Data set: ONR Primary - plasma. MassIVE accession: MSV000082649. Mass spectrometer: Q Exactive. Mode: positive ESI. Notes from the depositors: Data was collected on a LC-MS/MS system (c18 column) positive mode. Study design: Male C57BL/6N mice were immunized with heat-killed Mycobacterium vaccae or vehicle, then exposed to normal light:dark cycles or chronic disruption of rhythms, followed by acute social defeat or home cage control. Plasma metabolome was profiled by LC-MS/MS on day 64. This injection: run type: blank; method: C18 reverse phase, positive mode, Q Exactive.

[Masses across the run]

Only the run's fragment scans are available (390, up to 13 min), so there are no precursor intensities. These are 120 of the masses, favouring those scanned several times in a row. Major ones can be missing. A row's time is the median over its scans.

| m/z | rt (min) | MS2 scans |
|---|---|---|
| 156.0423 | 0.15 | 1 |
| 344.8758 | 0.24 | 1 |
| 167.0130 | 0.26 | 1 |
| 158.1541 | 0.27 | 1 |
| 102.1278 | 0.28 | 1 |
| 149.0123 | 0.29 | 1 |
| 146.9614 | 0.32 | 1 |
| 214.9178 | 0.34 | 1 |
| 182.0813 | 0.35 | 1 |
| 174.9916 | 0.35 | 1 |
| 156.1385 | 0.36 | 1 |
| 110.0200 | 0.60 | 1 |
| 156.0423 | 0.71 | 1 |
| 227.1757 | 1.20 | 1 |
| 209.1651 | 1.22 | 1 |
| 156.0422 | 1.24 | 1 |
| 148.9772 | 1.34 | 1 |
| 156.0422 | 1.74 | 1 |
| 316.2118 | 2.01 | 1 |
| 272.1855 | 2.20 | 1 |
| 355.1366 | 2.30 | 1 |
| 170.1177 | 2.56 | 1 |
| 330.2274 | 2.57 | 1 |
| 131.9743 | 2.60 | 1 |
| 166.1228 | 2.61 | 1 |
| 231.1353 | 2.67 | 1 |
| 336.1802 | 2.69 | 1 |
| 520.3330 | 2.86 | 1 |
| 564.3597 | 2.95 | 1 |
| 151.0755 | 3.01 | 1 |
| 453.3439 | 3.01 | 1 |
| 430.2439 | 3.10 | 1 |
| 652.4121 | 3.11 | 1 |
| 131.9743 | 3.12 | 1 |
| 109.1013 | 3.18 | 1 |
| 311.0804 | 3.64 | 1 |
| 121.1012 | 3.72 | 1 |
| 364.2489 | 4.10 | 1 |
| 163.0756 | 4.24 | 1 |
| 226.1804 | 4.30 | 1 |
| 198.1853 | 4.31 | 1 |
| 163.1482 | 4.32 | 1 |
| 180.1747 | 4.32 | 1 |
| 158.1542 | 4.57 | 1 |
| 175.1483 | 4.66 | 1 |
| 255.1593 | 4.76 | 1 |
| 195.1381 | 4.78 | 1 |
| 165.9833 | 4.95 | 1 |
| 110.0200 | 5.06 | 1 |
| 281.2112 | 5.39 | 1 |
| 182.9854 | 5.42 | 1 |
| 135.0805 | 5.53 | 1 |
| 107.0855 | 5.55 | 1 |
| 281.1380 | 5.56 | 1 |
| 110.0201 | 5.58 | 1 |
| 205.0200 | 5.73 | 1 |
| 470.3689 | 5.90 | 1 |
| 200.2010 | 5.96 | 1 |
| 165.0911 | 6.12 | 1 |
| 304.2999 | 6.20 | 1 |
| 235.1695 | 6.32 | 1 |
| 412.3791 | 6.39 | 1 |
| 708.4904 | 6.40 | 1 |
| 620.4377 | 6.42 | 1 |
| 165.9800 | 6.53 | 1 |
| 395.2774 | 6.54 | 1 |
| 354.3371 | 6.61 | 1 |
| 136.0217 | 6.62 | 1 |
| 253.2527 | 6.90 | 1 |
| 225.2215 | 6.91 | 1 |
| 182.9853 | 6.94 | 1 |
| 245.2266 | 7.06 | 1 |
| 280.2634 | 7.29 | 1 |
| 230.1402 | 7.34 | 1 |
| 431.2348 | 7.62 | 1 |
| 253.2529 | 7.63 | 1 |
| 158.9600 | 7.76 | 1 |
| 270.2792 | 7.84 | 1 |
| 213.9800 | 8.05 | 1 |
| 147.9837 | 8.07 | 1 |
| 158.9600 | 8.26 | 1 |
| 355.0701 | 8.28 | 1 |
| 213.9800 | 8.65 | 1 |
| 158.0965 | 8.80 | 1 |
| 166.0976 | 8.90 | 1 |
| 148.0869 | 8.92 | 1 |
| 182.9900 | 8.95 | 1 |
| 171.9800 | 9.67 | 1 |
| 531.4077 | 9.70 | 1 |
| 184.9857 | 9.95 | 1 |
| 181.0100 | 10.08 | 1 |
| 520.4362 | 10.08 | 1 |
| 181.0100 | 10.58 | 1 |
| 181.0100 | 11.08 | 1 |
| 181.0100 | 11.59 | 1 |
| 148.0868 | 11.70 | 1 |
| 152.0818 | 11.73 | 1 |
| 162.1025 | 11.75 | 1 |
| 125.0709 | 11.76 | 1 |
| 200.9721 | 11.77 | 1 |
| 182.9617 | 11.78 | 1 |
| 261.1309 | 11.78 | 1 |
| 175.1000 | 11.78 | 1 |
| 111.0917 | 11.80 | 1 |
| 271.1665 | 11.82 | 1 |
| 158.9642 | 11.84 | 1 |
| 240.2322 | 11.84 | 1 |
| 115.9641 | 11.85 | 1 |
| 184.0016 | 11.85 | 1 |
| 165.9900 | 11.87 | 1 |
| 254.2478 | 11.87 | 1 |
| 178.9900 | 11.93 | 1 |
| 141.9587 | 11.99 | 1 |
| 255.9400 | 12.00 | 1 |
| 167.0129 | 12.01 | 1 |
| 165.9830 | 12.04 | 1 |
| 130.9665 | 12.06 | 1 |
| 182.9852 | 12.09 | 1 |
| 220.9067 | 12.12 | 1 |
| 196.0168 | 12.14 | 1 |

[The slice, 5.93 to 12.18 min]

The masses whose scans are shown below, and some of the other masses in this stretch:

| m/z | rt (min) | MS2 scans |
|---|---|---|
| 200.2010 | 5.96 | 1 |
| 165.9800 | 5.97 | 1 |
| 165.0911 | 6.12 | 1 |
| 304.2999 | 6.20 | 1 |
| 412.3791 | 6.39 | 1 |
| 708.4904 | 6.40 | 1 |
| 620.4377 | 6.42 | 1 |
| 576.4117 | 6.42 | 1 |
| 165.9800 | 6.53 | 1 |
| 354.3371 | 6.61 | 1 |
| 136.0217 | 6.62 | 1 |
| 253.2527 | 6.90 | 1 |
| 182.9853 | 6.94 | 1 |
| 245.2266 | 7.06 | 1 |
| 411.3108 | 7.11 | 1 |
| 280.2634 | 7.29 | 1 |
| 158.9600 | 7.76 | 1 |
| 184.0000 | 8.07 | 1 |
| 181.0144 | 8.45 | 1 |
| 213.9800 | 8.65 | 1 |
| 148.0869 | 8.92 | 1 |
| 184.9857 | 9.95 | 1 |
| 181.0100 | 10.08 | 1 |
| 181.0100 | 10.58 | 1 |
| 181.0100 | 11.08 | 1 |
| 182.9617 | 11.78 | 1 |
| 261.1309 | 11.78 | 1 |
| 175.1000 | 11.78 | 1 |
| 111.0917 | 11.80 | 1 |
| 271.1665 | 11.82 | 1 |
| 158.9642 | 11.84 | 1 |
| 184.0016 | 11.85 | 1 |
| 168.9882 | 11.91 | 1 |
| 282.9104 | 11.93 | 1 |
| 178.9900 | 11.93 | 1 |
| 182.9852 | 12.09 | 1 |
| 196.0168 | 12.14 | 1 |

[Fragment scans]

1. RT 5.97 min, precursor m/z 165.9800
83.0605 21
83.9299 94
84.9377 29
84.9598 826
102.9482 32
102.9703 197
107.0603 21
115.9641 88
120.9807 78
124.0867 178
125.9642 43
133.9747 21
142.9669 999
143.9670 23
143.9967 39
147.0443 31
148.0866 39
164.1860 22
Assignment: Reads as inorganic or metal-containing ion. Estimated probability 0.80.

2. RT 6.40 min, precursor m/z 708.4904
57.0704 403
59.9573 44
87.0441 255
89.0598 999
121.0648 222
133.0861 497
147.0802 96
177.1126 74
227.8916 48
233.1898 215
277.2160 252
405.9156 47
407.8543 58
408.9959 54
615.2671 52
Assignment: Likely Octoxynol-11, CC(C)(C)CC(C)(C)c1ccc(OCCOCCOCCOCCOCCOCCOCCOCCOCCOCCOCCO)cc1 (C36H66O12, [M+NH4]+). Estimated probability 0.75.
Chance of each structure for C36H66O12 [M+NH4]+:
0.75 Octoxynol-11, CC(C)(C)CC(C)(C)c1ccc(OCCOCCOCCOCCOCCOCCOCCOCCOCCOCCOCCO)cc1
0.03 CCCCCCCCc1ccc(OCCOCCOCCOCCOCCOCCOCCOCCOCCOCCOCCO)cc1
0.22 something else
Peak assignments:
277.2160: C18H29O2+
233.1898: C16H25O+
177.1126: C8H17O4+
147.0802: C10H11O+
133.0861: C6H13O3+
121.0648: C8H9O+
89.0598: C4H9O2+
87.0441: C4H7O2+
57.0704: C4H9+

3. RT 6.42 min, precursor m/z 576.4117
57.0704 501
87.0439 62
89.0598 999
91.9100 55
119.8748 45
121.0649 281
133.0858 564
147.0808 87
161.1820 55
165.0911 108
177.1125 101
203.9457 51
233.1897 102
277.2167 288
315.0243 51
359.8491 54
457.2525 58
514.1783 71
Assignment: Tentatively Anapoe-X-114, CC(C)(C)CC(C)(C)c1ccc(OCCOCCOCCOCCOCCOCCOCCOCCO)cc1 (C30H54O9, [M+NH4]+). Estimated probability 0.51.
Chance of each structure for C30H54O9 [M+NH4]+:
0.51 Anapoe-X-114, CC(C)(C)CC(C)(C)c1ccc(OCCOCCOCCOCCOCCOCCOCCOCCO)cc1
0.11 CCCCCCCCc1ccc(OCCOCCOCCOCCOCCOCCOCCOCCO)cc1
0.38 something else
Peak assignments:
277.2167: C18H29O2+
233.1897: C16H25O+
177.1125: C8H17O4+
165.0911: C10H13O2+
147.0808: C10H11O+
133.0858: C6H13O3+
121.0649: C8H9O+
89.0598: C4H9O2+
87.0439: C4H7O2+
57.0704: C4H9+

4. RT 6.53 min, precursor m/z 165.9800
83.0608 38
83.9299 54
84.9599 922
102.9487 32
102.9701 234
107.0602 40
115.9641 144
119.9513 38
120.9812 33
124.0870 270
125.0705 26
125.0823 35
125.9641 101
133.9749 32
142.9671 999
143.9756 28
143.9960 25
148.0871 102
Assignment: Reads as inorganic or metal-containing ion. Estimated probability 0.80.

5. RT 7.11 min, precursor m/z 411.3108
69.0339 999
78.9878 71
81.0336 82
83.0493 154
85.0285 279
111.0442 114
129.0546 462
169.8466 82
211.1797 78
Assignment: Ion formula probably C24H43O5+. Estimated probability 0.80.
Chance of each structure:
0.42 CCCCCCCCC=CCCCCCCCC(=O)OC1COC2C(O)COC12 as [M+H]+
0.12 Sorbitan monooleate, CCCCCCCCC=CCCCCCCCC(=O)OCC(O)C1OCC(O)C1O as [M+H-H2O]+
0.46 something else
Peak assignments:
129.0546: C6H9O3+
111.0442: C6H7O2+
85.0285: C4H5O2+
83.0493: C5H7O+
81.0336: C5H5O+
69.0339: C4H5O+

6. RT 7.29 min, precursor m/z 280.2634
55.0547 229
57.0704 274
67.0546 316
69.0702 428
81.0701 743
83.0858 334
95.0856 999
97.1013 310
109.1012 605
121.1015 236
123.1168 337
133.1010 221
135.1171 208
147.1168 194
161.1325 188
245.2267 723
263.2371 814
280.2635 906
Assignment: The ion is C18H34NO+. Estimated probability 1.00. Likely class: Fatty Acyls.
Peak assignments:
280.2635: C18H34NO+ precursor
263.2371: C18H31O+
245.2267: C18H29+
147.1168: C11H15+
135.1171: C10H15+
133.1010: C10H13+
123.1168: C9H15+
121.1015: C9H13+
109.1012: C8H13+
97.1013: C7H13+
95.0856: C7H11+
83.0858: C6H11+
81.0701: C6H9+
69.0702: C5H9+
67.0546: C5H7+
57.0704: C4H9+
55.0547: C4H7+

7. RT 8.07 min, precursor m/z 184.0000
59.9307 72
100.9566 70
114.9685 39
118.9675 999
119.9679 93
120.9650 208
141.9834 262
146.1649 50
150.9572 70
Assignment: Reads as inorganic or metal-containing ion. Estimated probability 0.80.

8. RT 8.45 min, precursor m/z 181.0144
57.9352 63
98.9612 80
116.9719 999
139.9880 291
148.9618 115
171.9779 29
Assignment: Reads as inorganic or metal-containing ion. Estimated probability 0.80.

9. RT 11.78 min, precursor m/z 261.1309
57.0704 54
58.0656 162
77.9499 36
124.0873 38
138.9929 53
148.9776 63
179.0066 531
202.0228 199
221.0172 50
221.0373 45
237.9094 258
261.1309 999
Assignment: Formula: undetermined. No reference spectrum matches.

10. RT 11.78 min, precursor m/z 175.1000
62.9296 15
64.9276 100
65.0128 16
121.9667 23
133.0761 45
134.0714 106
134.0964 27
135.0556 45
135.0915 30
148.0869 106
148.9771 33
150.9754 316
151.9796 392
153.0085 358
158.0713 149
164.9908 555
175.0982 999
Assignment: Formula: undetermined. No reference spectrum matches.

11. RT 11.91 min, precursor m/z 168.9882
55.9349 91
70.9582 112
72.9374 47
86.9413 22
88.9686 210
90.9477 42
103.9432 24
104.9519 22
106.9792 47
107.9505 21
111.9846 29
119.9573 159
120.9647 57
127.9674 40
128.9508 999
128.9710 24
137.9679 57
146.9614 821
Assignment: Reads as inorganic or metal-containing ion. Estimated probability 0.80.

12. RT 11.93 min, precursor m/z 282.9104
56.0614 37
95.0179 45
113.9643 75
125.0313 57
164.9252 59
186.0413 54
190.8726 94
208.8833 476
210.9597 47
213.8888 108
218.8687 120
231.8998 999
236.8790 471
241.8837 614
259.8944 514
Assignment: Reads as inorganic or metal-containing ion. Estimated probability 0.80.

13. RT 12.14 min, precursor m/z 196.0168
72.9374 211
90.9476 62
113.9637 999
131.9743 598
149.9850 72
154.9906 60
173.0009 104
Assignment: Reads as inorganic or metal-containing ion. Estimated probability 0.80.

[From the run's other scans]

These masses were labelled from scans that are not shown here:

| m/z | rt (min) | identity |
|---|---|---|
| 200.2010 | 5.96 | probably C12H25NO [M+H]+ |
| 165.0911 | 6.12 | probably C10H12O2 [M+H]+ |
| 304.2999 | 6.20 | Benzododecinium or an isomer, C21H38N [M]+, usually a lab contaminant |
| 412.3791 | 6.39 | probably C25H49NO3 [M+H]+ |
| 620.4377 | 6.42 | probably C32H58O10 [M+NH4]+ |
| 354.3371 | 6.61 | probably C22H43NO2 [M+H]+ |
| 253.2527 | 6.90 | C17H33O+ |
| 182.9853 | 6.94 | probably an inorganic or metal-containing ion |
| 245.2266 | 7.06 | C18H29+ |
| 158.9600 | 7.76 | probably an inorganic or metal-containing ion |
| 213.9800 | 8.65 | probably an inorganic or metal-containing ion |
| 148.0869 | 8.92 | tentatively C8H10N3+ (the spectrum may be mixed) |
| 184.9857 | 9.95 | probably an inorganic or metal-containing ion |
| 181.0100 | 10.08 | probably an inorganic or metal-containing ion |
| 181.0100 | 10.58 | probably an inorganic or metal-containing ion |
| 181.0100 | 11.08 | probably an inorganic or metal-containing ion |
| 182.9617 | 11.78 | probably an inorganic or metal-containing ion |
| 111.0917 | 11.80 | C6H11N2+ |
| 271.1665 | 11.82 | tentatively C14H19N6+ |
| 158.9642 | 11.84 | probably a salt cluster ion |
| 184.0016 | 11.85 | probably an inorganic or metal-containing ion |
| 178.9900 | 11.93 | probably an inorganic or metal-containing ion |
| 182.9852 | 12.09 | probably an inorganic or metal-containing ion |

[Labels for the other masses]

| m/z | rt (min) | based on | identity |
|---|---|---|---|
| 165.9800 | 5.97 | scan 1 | probably an inorganic or metal-containing ion |
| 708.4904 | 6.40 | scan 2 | likely Octoxynol-11, C36H66O12 [M+NH4]+, usually a lab contaminant |
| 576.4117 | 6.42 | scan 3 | tentatively Anapoe-X-114, C30H54O9 [M+NH4]+, usually a lab contaminant |
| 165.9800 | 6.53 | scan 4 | probably an inorganic or metal-containing ion |
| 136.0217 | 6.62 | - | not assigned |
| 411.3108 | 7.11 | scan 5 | tentatively C24H43O5+ |
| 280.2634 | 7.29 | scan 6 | C18H34NO+ |
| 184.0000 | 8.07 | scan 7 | probably an inorganic or metal-containing ion |
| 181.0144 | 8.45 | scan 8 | probably an inorganic or metal-containing ion |
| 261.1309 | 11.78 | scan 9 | not assigned |
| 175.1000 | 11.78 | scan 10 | not assigned |
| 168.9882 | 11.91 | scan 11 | probably an inorganic or metal-containing ion |
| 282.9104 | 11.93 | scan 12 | probably an inorganic or metal-containing ion |
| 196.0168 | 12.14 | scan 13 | probably an inorganic or metal-containing ion |